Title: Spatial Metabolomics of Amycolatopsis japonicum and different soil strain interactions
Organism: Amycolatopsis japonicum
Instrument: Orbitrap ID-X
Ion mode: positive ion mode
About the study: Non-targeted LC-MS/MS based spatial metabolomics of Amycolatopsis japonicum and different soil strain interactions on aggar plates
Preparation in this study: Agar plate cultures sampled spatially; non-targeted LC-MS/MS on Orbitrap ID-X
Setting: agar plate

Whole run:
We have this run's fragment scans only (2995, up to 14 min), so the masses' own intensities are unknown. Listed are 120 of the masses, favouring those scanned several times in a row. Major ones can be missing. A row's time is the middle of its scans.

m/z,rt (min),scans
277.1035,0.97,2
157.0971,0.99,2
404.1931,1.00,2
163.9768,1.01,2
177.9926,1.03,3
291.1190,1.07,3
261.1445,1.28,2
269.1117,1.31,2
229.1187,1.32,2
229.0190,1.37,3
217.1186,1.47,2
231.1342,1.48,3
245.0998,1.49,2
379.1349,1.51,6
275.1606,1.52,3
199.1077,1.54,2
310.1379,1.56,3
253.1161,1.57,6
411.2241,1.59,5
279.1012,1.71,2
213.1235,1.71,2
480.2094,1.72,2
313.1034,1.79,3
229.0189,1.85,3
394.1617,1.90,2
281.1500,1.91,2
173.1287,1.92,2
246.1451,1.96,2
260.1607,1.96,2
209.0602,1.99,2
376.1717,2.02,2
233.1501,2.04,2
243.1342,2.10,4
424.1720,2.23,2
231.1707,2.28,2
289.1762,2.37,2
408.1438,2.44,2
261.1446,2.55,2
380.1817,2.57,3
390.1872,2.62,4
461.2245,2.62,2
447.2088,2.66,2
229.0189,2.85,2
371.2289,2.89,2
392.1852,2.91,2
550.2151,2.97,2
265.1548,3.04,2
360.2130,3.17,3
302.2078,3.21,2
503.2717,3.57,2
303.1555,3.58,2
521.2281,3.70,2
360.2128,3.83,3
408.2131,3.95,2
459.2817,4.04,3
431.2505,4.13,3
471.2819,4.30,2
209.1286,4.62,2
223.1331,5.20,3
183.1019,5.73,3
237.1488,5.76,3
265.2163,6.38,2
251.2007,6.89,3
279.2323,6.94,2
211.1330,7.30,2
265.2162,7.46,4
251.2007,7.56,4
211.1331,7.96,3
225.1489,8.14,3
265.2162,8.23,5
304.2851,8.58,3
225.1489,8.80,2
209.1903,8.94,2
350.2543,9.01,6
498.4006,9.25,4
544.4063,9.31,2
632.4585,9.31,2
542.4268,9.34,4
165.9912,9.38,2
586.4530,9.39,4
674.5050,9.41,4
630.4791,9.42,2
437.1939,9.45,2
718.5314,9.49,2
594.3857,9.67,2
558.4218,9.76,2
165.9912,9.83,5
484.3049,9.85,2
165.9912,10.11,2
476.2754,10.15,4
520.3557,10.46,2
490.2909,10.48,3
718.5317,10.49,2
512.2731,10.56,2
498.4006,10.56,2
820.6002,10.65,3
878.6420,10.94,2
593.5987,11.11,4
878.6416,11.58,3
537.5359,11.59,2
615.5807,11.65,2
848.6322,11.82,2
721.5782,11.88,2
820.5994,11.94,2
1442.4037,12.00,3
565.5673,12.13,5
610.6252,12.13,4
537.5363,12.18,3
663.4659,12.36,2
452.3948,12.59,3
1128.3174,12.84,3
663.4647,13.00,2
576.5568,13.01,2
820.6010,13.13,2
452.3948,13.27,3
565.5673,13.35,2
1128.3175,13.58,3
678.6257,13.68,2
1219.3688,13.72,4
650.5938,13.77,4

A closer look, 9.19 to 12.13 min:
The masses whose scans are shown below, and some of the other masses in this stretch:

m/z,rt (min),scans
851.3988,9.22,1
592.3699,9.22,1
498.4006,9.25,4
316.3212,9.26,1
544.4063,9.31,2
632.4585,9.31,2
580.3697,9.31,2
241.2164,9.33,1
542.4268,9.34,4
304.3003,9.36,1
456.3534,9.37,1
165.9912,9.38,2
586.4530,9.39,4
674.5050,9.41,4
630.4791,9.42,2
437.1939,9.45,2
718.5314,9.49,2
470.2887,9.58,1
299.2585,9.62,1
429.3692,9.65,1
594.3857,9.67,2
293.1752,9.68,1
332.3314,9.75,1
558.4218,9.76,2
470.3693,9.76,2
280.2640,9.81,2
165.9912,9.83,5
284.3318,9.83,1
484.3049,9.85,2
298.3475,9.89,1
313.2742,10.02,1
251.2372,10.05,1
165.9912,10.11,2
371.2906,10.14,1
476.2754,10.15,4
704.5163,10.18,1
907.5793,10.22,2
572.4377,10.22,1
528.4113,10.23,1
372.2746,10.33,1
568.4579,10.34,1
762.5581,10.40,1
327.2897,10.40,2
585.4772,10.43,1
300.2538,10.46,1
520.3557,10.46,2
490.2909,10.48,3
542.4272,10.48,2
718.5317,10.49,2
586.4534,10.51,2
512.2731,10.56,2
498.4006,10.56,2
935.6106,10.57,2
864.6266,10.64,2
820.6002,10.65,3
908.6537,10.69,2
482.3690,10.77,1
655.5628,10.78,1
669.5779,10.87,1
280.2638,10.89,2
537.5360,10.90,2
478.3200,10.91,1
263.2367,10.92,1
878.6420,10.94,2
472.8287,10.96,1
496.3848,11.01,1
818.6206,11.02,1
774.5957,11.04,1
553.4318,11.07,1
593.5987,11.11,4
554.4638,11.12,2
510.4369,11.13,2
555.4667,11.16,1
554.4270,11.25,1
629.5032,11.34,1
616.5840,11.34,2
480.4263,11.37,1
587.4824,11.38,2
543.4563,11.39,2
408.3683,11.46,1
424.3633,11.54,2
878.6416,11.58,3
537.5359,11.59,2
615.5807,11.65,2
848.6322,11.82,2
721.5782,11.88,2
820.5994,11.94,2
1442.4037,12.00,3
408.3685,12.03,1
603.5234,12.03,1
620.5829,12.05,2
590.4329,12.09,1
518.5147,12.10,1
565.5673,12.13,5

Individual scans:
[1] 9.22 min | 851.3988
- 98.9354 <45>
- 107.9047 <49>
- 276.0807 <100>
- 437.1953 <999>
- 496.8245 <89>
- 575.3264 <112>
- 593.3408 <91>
Ion formula probably C48H60NaO12+. Estimated probability 0.68.
Assigned peaks:
437.1953: C26H29O6+
575.3264: C41H44NaO+
593.3408: C41H46NaO2+

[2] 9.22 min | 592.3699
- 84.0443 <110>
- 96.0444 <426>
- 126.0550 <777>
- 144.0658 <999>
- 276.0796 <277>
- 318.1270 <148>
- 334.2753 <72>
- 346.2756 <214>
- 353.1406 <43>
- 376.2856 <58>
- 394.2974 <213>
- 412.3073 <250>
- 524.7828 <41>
Losses from the precursor: C6H12O6 to 412.3073. Low-mass fragments fit 144.0658 C6H10NO3+, 126.0550 C6H8NO2+, 96.0444 C5H6NO+, 84.0443 C4H6NO+.

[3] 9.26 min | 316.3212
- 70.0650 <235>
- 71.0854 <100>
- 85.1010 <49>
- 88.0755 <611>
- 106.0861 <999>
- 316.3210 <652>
The ion is C19H42NO2+. Estimated probability 1.00.
Assigned peaks:
71.0854: C5H11+
85.1010: C6H13+
316.3210: precursor

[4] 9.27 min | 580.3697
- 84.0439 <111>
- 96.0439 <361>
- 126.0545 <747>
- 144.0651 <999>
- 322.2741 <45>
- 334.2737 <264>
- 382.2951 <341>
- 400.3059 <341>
C28H54NO11+; most likely C28H53NO11 as [M+H]+. No structure assigned. Estimated probability 0.99.
Assigned peaks:
84.0439: C4H6NO+
96.0439: C5H6NO+
126.0545: C6H8NO2+
144.0651: C6H10NO3+
322.2741: C20H36NO2+
382.2951: C22H40NO4+
400.3059: C22H42NO5+
Candidates for C28H53NO11 [M+H]+, with the chance of each:
0.09 CCCCCCCCCCCCCCCC(=O)NC1C(OC2OC(CO)C(O)C(O)C2O)OC(CO)C(O)C1O (in silico)
0.07 CCCCCCCCCCCCCCCC(=O)NC1C(O)OC(CO)C(OC2OC(CO)C(O)C(O)C2O)C1O (in silico)
0.03 CCCCCCCCCCCCCCCC(=O)NC1C(OC2C(O)C(O)C(O)C(O)C2O)OC(CO)C(O)C1O (in silico)
0.81 not listed

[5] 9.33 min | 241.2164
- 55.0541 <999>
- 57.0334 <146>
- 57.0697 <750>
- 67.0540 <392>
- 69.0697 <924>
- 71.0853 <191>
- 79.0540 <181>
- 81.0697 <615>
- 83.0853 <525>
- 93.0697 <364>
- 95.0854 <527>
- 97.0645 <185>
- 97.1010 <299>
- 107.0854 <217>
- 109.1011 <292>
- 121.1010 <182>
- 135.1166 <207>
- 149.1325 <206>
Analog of FA 14:1; mass difference +14.0157, +CH2. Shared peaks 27, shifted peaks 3. So [M+H]+ of C15H28O2. Probably one more CH2 (methylated form or homolog); the site is not known.
Assigned peaks:
55.0541: C4H7+
57.0334: C3H5O+
57.0697: C4H9+
67.0540: C5H7+
69.0697: C5H9+
71.0853: C5H11+
79.0540: C6H7+
81.0697: C6H9+
83.0853: C6H11+
93.0697: C7H9+
95.0854: C7H11+
97.0645: C6H9O+
97.1010: C7H13+
107.0854: C8H11+
109.1011: C8H13+
121.1010: C9H13+

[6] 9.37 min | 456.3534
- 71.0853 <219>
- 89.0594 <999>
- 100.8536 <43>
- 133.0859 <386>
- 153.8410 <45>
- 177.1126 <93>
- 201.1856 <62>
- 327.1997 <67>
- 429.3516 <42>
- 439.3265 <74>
C22H50NO8+; most likely C22H46O8 as [M+NH4]+. No structure assigned. Estimated probability 0.97.
Assigned peaks:
71.0853: C5H11+
89.0594: C4H9O2+
133.0859: C6H13O3+
177.1126: C8H17O4+
201.1856: C12H25O2+
439.3265: C22H47O8+ loss of NH3
Candidates for C22H46O8 [M+NH4]+, with the chance of each:
0.47 CCCCCCCCOCCOCCOCCOCCOCCOCCOCCO
0.09 CCCCC(CC)COCCOCCOCCOCCOCCOCCOCCO
0.44 not listed

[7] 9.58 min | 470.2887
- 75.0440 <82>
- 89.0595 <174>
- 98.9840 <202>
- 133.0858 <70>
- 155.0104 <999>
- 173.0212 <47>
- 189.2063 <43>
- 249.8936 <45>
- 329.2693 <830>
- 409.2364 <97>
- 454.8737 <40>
The ion is C21H45NO8P+. Estimated probability 1.00.
Assigned peaks:
75.0440: C3H7O2+
89.0595: C4H9O2+
98.9840: H4O4P+
133.0858: C6H13O3+
155.0104: C3H8O5P+
173.0212: C3H10O6P+
329.2693: C19H37O4+

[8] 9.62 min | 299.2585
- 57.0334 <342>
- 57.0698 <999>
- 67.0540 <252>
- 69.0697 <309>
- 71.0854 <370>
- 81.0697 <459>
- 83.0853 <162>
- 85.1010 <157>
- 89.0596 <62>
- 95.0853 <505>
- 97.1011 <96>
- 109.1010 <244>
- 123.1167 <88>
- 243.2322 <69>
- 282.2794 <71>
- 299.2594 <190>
The ion is C18H35O3+. Estimated probability 1.00.
Assigned peaks:
57.0334: C3H5O+
57.0698: C4H9+
67.0540: C5H7+
69.0697: C5H9+
71.0854: C5H11+
81.0697: C6H9+
83.0853: C6H11+
85.1010: C6H13+
95.0853: C7H11+
97.1011: C7H13+
109.1010: C8H13+
123.1167: C9H15+
243.2322: C15H31O2+ loss of C3H4O
299.2594: precursor

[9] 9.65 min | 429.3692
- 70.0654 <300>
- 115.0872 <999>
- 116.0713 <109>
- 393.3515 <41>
C24H49N2O4+; most likely C24H48N2O4 as [M+H]+. No structure assigned. Estimated probability 1.00.
Assigned peaks:
70.0654: C4H8N+
115.0872: C5H11N2O+
116.0713: C5H10NO2+
Candidates for C24H48N2O4 [M+H]+, with the chance of each:
0.21 CCCCCCCCCCCCCCCCC(O)CC(=O)NC(CCCN)C(=O)O (in silico)
0.79 not listed

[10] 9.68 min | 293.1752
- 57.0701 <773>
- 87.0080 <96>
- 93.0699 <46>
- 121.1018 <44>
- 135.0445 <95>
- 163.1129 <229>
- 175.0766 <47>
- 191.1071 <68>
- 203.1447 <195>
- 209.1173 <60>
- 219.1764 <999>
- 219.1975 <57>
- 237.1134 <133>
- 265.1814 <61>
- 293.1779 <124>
Ion formula probably C17H25O4+. This spectrum alone may not be enough to confirm it.

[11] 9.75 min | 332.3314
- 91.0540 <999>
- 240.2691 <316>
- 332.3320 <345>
The ion is C23H42N+. Estimated probability 1.00.
Assigned peaks:
91.0540: C7H7+
240.2691: C16H34N+ loss of C7H8
332.3320: precursor

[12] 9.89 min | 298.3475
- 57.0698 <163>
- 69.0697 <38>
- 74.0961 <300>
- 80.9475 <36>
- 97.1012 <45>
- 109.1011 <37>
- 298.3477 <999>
The ion is C20H44N+. Estimated probability 1.00.
Assigned peaks:
57.0698: C4H9+
69.0697: C5H9+
74.0961: C4H12N+
97.1012: C7H13+
298.3477: precursor

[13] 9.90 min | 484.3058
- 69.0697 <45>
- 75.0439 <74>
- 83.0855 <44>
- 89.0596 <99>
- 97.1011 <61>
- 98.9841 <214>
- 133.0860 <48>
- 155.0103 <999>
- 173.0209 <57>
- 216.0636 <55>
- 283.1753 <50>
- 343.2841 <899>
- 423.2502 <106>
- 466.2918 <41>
The ion is C22H47NO8P+. Estimated probability 0.99. Likely class: Glycerophospholipids.
Assigned peaks:
69.0697: C5H9+
75.0439: C3H7O2+
83.0855: C6H11+
89.0596: C4H9O2+
97.1011: C7H13+
98.9841: H4O4P+
133.0860: C6H13O3+
155.0103: C3H8O5P+
173.0209: C3H10O6P+
216.0636: C5H15NO6P+
343.2841: C20H39O4+
423.2502: C20H40O7P+ loss of C2H7NO
466.2918: C22H45NO7P+ loss of H2O

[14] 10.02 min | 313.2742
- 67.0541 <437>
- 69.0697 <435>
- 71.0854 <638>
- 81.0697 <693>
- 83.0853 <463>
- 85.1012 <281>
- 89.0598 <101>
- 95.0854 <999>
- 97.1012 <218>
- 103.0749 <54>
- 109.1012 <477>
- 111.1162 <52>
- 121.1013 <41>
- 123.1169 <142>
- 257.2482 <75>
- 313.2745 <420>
The ion is C19H37O3+. Estimated probability 1.00. Likely class: Glycerolipids.
Assigned peaks:
67.0541: C5H7+
69.0697: C5H9+
71.0854: C5H11+
81.0697: C6H9+
83.0853: C6H11+
85.1012: C6H13+
95.0854: C7H11+
97.1012: C7H13+
103.0749: C5H11O2+
109.1012: C8H13+
111.1162: C8H15+
121.1013: C9H13+
123.1169: C9H15+
257.2482: C16H33O2+ loss of C3H4O
313.2745: precursor

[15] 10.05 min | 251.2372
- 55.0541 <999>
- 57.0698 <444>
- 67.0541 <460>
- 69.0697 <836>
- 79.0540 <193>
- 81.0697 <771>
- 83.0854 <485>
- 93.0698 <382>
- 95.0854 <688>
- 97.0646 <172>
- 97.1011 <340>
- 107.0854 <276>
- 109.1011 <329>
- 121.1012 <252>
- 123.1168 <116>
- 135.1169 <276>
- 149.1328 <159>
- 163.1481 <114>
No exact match. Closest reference: FA 16:1 ([M+H-H2O]+ 237.2213), shifted by +14.0157 (+CH2). 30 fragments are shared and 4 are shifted. Ion formula C17H31O+. Reads as one more CH2 (methylated form or homolog).
Assigned peaks:
55.0541: C4H7+
57.0698: C4H9+
67.0541: C5H7+
69.0697: C5H9+
79.0540: C6H7+
81.0697: C6H9+
83.0854: C6H11+
93.0698: C7H9+
95.0854: C7H11+
97.0646: C6H9O+
97.1011: C7H13+
107.0854: C8H11+
109.1011: C8H13+
121.1012: C9H13+
123.1168: C9H15+
135.1169: C10H15+
149.1328: C11H17+
163.1481: C12H19+ loss of C5H12O

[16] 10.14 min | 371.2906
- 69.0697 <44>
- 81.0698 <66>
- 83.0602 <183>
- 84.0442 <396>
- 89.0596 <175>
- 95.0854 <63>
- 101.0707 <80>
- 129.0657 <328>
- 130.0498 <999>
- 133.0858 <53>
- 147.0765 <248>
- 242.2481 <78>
C20H39N2O4+; most likely C20H38N2O4 as [M+H]+. No structure assigned. Estimated probability 0.98.
Assigned peaks:
69.0697: C5H9+
81.0698: C6H9+
83.0602: C4H7N2+
84.0442: C4H6NO+
95.0854: C7H11+
101.0707: C4H9N2O+
129.0657: C5H9N2O2+
130.0498: C5H8NO3+
147.0765: C5H11N2O3+
242.2481: C15H32NO+
Candidates for C20H38N2O4 [M+H]+, with the chance of each:
0.09 5-amino-5-oxo-2-(pentadecanoylamino)pentanoic acid, CCCCCCCCCCCCCCC(=O)NC(CCC(N)=O)C(=O)O (in silico)
0.91 not listed

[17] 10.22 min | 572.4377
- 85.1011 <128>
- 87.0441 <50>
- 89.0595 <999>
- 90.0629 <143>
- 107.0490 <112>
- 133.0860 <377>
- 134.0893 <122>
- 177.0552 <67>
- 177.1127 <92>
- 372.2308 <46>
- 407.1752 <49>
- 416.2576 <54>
C28H62NO10+; most likely C28H58O10 as [M+NH4]+. No structure assigned. Estimated probability 0.94.
Assigned peaks:
85.1011: C6H13+
87.0441: C4H7O2+
89.0595: C4H9O2+
107.0490: C7H7O+
133.0860: C6H13O3+
177.0552: C10H9O3+
177.1127: C8H17O4+
Candidates for C28H58O10 [M+NH4]+, with the chance of each:
0.13 CCCCCCCCCCOCCOCCOCCOCCOCCOCCOCCOCCOCCO
0.05 CCCCCCC(CCC)OCCOCCOCCOCCOCCOCCOCCOCCOCCO
0.04 CCCCCCCCC(C)OCCOCCOCCOCCOCCOCCOCCOCCOCCO (in silico)
0.78 not listed

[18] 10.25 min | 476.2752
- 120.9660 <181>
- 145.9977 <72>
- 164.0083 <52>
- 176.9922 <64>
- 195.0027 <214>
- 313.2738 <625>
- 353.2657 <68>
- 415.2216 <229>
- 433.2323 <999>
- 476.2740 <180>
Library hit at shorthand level: LPE 16:0 | C21H44NO7P | [M+Na]+.
Assigned peaks:
145.9977: C2H6NNaO3P+
164.0083: C2H8NNaO4P+
176.9922: C3H7NaO5P+
195.0027: C3H9NaO6P+
313.2738: C19H37O3+
353.2657: C19H38NaO4+
415.2216: C19H37NaO6P+ loss of C2H7NO
433.2323: C19H39NaO7P+ loss of C2H5N
476.2740: precursor

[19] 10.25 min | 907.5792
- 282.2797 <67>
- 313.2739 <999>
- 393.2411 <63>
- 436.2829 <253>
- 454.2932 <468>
Appears at about the same time as scan 18, and the two masses fit one molecule, C21H44NO7P, as [M+Na]+ there and [2M+H]+ here. That would make the ion C42H89N2O14P2+.
Assigned peaks:
282.2797: C18H36NO+
313.2739: C19H37O3+

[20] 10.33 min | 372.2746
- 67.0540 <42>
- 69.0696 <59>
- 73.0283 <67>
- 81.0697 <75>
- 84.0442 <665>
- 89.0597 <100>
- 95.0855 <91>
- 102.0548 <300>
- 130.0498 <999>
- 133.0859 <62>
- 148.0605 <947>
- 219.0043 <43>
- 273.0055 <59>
C20H38NO5+; most likely C20H37NO5 as [M+H]+. No structure assigned. Estimated probability 0.99.
Assigned peaks:
67.0540: C5H7+
69.0696: C5H9+
73.0283: C3H5O2+
81.0697: C6H9+
84.0442: C4H6NO+
95.0855: C7H11+
102.0548: C4H8NO2+
130.0498: C5H8NO3+
148.0605: C5H10NO4+
Candidates for C20H37NO5 [M+H]+, with the chance of each:
0.10 2-(pentadecanoylamino)pentanedioic acid, CCCCCCCCCCCCCCC(=O)NC(CCC(=O)O)C(=O)O (in silico)
0.90 not listed

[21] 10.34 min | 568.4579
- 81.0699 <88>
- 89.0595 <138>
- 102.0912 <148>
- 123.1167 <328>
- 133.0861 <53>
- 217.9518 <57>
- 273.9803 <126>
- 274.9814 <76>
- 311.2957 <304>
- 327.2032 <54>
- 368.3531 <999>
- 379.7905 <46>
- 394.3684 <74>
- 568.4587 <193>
C33H62NO6+; most likely C33H61NO6 as [M+H]+. No structure assigned. Estimated probability 0.94.
Assigned peaks:
81.0699: C6H9+
102.0912: C5H12NO+
123.1167: C9H15+
368.3531: C23H46NO2+
394.3684: C25H48NO2+
568.4587: precursor
Candidates for C33H61NO6 [M+H]+, with the chance of each:
0.22 CCCCCCCCCCCCCCCCCC(=O)OCCN1C(C)(C)CC(OC(=O)CCC(=O)O)CC1(C)C (in silico)
0.78 not listed

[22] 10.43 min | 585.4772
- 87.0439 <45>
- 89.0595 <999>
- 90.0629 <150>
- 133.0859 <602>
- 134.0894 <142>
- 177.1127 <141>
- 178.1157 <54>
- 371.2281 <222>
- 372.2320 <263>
[M+NH4]+ of C30H62O9; a weak lead is CCCCCCCCCCCCCCOCCOCCOCCOCCOCCOCCOCCOCCO or something close to it. Estimated probability 0.54. Likely class: Organooxygen compounds. The selected precursor is its M+1 isotope peak.

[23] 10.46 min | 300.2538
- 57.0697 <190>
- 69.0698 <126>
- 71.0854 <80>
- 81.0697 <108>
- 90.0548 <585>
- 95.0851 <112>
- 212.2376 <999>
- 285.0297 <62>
C17H34NO3+; most likely C17H33NO3 as [M+H]+. No structure assigned. Estimated probability 0.95.
Assigned peaks:
57.0697: C4H9+
69.0698: C5H9+
71.0854: C5H11+
81.0697: C6H9+
90.0548: C3H8NO2+
95.0851: C7H11+
212.2376: C14H30N+ loss of C3H4O3
Candidates for C17H33NO3 [M+H]+, with the chance of each:
0.16 CCCCCCCCCCCCCC(NC(C)=O)C(=O)O (in silico)
0.08 Ala-C14:0, CCCCCCCCCCCCCC(=O)NC(C)C(=O)O
0.76 not listed

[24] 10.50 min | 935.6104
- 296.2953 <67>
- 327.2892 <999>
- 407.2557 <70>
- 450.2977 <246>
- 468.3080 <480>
The ion is C44H93N2O14P2+. Estimated probability 0.96. Likely class: Glycerophospholipids.
Assigned peaks:
296.2953: C19H38NO+
327.2892: C20H39O3+
407.2557: C20H40O6P+
450.2977: C22H45NO6P+
468.3080: C22H47NO7P+

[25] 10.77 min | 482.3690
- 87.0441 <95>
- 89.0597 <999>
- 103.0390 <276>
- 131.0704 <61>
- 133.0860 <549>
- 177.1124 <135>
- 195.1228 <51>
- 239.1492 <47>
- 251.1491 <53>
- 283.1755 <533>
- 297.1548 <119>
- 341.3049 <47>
C24H52NO8+; most likely C24H48O8 as [M+NH4]+. No structure assigned. Estimated probability 0.95.
Assigned peaks:
87.0441: C4H7O2+
89.0597: C4H9O2+
103.0390: C4H7O3+
131.0704: C6H11O3+
133.0860: C6H13O3+
177.1124: C8H17O4+
195.1228: C8H19O5+
239.1492: C10H23O6+
251.1491: C11H23O6+
283.1755: C12H27O7+
297.1548: C12H25O8+
341.3049: C21H41O3+

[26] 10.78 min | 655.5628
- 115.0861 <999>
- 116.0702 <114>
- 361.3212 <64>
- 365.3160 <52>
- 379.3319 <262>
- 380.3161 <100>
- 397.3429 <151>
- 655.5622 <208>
C38H75N2O6+; most likely C38H74N2O6 as [M+H]+. No structure assigned. Estimated probability 0.87.
Assigned peaks:
115.0861: C5H11N2O+
116.0702: C5H10NO2+
365.3160: C22H41N2O2+
379.3319: C23H43N2O2+
380.3161: C23H42NO3+
397.3429: C23H45N2O3+
655.5622: precursor
Candidates for C38H74N2O6 [M+H]+, with the chance of each:
0.09 CC(C)CCCCCCCCCCCCC(CC(=O)NC(CCCN)C(=O)O)OC(=O)CC(O)CCCCCCCCCC(C)C (in silico)
0.03 CC(C)CCCCCCCCCCCC(O)CC(=O)NC(CCCN)C(=O)OC(CCCCCCCCCCC(C)C)CC(=O)O (in silico)
0.88 not listed

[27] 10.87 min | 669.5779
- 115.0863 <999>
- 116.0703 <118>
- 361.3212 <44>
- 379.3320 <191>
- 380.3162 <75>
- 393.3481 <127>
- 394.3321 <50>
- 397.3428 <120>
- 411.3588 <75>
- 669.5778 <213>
C39H77N2O6+; most likely C39H76N2O6 as [M+H]+. No structure assigned. Estimated probability 0.97. Likely class: Carboxylic acids and derivatives.
Assigned peaks:
115.0863: C5H11N2O+
116.0703: C5H10NO2+
361.3212: C23H41N2O+
379.3320: C23H43N2O2+
380.3162: C23H42NO3+
393.3481: C24H45N2O2+
394.3321: C24H44NO3+
397.3428: C23H45N2O3+
411.3588: C24H47N2O3+
669.5778: precursor
Candidates for C39H76N2O6 [M+H]+, with the chance of each:
0.06 CCCCCCCCCCCCCCCC(CC(=O)NC(CCCN)C(=O)O)OC(=O)CC(O)CCCCCCCCCCCCC (in silico)
0.04 CC(C)CCCCCCCCCCCC(O)CC(=O)OC(CCCCCCCCCCCC(C)C)CC(=O)NC(CCCN)C(=O)O (in silico)
0.90 not listed

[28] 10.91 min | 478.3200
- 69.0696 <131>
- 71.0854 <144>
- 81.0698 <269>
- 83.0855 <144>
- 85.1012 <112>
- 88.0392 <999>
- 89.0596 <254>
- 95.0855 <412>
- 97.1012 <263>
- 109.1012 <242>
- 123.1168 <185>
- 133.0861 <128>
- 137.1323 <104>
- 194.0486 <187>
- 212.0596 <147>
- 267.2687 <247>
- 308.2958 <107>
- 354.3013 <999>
C24H48NO6S+; most likely C24H47NO6S as [M+H]+. No structure assigned. Estimated probability 0.94.
Assigned peaks:
69.0696: C5H9+
71.0854: C5H11+
81.0698: C6H9+
83.0855: C6H11+
85.1012: C6H13+
88.0392: C3H6NO2+
95.0855: C7H11+
97.1012: C7H13+
109.1012: C8H13+
123.1168: C9H15+
137.1323: C10H17+
194.0486: C6H12NO4S+
267.2687: C18H35O+
354.3013: C21H40NO3+

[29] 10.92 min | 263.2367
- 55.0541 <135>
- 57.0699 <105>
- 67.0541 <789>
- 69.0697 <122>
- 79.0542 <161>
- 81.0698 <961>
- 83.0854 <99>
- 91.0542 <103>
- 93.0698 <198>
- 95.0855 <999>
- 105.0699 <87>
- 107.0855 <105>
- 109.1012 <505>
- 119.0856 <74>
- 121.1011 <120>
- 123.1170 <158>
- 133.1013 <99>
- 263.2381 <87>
The ion is C18H31O+. Estimated probability 1.00.
Assigned peaks:
55.0541: C4H7+
57.0699: C4H9+
67.0541: C5H7+
69.0697: C5H9+
79.0542: C6H7+
81.0698: C6H9+
83.0854: C6H11+
91.0542: C7H7+
93.0698: C7H9+
95.0855: C7H11+
105.0699: C8H9+
107.0855: C8H11+
109.1012: C8H13+
119.0856: C9H11+
121.1011: C9H13+
123.1170: C9H15+
133.1013: C10H13+
263.2381: precursor

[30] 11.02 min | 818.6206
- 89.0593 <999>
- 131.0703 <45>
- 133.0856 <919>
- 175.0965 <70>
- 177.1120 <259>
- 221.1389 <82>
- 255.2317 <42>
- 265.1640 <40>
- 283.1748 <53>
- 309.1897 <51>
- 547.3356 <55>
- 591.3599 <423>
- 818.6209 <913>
[M+NH4]+ of C41H84O14; a weak lead is CCCCCCCCCCCCCCCOCCOCCOCCOCCOCCOCCOCCOCCOCCOCCOCCOCCOCCO or something close to it. Estimated probability 0.52.
Assigned peaks:
89.0593: C4H9O2+
131.0703: C6H11O3+
133.0856: C6H13O3+
175.0965: C8H15O4+
177.1120: C8H17O4+
221.1389: C10H21O5+
255.2317: C16H31O2+
265.1640: C12H25O6+
283.1748: C12H27O7+
309.1897: C14H29O7+
591.3599: C26H55O14+
818.6209: precursor

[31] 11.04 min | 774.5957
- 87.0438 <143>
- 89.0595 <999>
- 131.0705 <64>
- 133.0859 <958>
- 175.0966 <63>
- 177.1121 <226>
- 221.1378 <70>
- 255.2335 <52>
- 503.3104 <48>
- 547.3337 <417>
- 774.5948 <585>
C39H84NO13+; most likely C39H80O13 as [M+NH4]+. No structure assigned. Estimated probability 0.94.
Assigned peaks:
87.0438: C4H7O2+
89.0595: C4H9O2+
131.0705: C6H11O3+
133.0859: C6H13O3+
175.0966: C8H15O4+
177.1121: C8H17O4+
221.1378: C10H21O5+
547.3337: C24H51O13+
774.5948: precursor
Candidates for C39H80O13 [M+NH4]+, with the chance of each:
0.49 CCCCCCCCCCCCCCCOCCOCCOCCOCCOCCOCCOCCOCCOCCOCCOCCOCCO
0.51 not listed

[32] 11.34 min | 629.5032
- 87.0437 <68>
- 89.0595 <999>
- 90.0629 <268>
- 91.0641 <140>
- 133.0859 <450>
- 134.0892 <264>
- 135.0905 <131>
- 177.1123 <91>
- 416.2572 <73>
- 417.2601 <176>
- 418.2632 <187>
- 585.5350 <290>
The ion is C32H70NO10+. The selected precursor is its M+1 isotope peak.

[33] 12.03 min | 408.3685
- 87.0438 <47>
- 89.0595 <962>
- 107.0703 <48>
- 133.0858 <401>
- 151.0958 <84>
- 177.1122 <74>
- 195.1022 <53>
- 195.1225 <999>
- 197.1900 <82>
[M+NH4]+ of C22H46O5; a weak lead is 2-[2-[2-(2-tetradecoxyethoxy)ethoxy]ethoxy]ethanol, CCCCCCCCCCCCCCOCCOCCOCCOCCO or something close to it. Estimated probability 0.64. Likely class: Organooxygen compounds.
Assigned peaks:
87.0438: C4H7O2+
107.0703: C4H11O3+
151.0958: C6H15O4+
195.1225: C8H19O5+
197.1900: C13H25O+

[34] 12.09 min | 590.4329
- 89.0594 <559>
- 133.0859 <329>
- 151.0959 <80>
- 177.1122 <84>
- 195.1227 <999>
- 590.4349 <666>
Low-mass fragments fit 133.0859 C6H13O3+, 89.0594 C4H9O2+.

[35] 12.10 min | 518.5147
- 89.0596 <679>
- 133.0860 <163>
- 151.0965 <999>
C31H68NO4+; most likely C31H64O4 as [M+NH4]+. No structure assigned. Estimated probability 0.71.
Assigned peaks:
151.0965: C6H15O4+
Candidates for C31H64O4 [M+NH4]+, with the chance of each:
0.39 2-[2-(2-pentacosoxyethoxy)ethoxy]ethanol, CCCCCCCCCCCCCCCCCCCCCCCCCOCCOCCOCCO
0.19 1-[2-[2-(2-dodecoxyethoxy)ethoxy]ethoxy]tridecane, CCCCCCCCCCCCCOCCOCCOCCOCCCCCCCCCCCC
0.42 not listed

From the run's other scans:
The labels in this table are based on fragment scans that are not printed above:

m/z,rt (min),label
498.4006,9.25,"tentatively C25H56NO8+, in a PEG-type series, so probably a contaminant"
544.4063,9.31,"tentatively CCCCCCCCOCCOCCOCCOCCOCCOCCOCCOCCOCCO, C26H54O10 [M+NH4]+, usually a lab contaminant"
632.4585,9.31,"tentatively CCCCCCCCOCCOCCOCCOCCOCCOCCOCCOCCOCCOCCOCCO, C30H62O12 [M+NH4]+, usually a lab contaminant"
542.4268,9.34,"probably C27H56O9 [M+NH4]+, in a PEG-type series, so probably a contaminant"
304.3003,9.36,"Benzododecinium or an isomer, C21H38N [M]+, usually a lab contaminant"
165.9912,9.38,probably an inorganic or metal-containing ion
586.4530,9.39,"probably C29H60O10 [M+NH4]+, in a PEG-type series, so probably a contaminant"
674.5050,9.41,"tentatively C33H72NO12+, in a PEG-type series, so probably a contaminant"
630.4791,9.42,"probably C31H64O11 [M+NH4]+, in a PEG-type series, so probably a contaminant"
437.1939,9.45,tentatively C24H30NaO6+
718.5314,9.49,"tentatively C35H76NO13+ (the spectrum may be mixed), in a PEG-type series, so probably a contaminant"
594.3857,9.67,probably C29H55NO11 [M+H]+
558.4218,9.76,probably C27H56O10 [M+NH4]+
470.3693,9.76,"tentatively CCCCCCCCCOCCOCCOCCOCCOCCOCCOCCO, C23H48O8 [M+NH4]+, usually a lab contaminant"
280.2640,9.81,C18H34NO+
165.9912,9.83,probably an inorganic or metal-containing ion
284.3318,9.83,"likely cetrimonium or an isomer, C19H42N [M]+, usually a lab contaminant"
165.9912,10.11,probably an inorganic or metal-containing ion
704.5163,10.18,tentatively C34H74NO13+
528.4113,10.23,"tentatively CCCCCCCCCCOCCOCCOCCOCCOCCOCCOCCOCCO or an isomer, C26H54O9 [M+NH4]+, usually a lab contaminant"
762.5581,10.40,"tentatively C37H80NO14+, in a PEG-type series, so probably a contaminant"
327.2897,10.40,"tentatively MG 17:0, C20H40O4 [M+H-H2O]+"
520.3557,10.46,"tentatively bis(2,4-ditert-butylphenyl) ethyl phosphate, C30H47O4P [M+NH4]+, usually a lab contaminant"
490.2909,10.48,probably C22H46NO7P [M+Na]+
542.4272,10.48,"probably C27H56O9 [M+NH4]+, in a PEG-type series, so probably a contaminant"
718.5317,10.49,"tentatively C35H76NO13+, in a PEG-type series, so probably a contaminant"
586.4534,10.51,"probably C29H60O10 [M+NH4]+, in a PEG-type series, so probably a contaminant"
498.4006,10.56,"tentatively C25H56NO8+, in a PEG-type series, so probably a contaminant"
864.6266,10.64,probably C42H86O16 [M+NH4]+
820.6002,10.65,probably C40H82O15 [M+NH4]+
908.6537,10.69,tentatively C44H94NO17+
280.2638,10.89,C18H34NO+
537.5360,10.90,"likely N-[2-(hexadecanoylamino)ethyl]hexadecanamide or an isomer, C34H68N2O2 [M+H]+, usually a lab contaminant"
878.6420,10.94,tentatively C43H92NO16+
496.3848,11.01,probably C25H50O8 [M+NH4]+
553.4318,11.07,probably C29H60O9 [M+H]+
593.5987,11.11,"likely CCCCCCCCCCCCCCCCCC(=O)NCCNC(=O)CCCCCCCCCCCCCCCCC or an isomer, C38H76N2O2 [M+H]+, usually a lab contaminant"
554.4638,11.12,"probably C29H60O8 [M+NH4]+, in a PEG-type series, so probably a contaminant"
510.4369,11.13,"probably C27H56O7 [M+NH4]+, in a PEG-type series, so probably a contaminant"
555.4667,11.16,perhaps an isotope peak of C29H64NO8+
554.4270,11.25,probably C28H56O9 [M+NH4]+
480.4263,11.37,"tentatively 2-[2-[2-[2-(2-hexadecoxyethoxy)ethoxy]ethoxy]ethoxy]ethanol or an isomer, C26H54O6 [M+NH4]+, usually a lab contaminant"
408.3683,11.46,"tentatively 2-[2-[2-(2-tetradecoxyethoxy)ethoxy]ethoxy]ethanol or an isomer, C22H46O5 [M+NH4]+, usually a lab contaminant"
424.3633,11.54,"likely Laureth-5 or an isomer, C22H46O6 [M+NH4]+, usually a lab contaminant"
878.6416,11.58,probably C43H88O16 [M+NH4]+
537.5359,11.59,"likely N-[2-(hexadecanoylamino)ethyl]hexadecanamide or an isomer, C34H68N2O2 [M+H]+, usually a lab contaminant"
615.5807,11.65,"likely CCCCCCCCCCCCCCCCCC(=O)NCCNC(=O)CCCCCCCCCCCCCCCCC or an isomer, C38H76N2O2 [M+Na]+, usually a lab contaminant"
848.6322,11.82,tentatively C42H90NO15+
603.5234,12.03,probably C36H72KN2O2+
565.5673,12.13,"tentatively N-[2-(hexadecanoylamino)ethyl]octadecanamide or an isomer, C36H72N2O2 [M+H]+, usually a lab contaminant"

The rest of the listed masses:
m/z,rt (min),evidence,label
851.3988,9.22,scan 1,tentatively C48H60NaO12+
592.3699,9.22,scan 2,no label
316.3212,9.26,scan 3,C19H42NO2+
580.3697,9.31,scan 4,probably C28H53NO11 [M+H]+
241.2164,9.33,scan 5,probably C15H28O2 [M+H]+
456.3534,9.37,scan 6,"probably C22H46O8 [M+NH4]+, in a PEG-type series, so probably a contaminant"
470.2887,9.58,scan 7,C21H45NO8P+
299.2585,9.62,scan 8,C18H35O3+
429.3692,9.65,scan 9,probably C24H48N2O4 [M+H]+
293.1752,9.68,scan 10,tentatively C17H25O4+
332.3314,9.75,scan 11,C23H42N+
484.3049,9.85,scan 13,C22H47NO8P+
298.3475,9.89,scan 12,C20H44N+
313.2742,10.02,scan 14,C19H37O3+
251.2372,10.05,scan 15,C17H31O+
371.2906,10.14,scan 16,probably C20H38N2O4 [M+H]+
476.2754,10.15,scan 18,"putatively LPE 16:0, C21H44NO7P [M+Na]+"
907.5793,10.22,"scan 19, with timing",probably [2M+H]+ of the molecule that gives 476.2754 (putatively LPE 16:0)
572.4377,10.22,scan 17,probably C28H58O10 [M+NH4]+
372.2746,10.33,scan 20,probably C20H37NO5 [M+H]+
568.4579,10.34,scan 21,probably C33H61NO6 [M+H]+
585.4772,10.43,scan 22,perhaps an isotope peak of C30H66NO9+
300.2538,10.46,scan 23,probably C17H33NO3 [M+H]+
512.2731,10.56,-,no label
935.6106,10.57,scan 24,C44H93N2O14P2+
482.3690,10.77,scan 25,probably C24H48O8 [M+NH4]+
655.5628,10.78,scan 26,probably C38H74N2O6 [M+H]+
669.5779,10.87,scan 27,probably C39H76N2O6 [M+H]+
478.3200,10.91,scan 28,probably C24H47NO6S [M+H]+
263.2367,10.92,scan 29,C18H31O+
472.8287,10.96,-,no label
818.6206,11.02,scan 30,"tentatively CCCCCCCCCCCCCCCOCCOCCOCCOCCOCCOCCOCCOCCOCCOCCOCCOCCOCCO or an isomer, C41H84O14 [M+NH4]+, usually a lab contaminant"
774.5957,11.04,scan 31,"probably C39H80O13 [M+NH4]+, in a PEG-type series, so probably a contaminant"
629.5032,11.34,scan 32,perhaps an isotope peak of C32H70NO10+
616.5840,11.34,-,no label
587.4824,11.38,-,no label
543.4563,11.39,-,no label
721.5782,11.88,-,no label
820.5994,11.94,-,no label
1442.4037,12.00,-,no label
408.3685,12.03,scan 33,"tentatively 2-[2-[2-(2-tetradecoxyethoxy)ethoxy]ethoxy]ethanol or an isomer, C22H46O5 [M+NH4]+, usually a lab contaminant"
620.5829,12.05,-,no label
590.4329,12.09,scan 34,no label
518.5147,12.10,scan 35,probably C31H64O4 [M+NH4]+

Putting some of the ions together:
- At 10.15 min, 2 masses probably come from one molecule, putatively LPE 16:0 (C21H44NO7P): 476.2754 [M+Na]+ and 907.5793 [2M+H]+.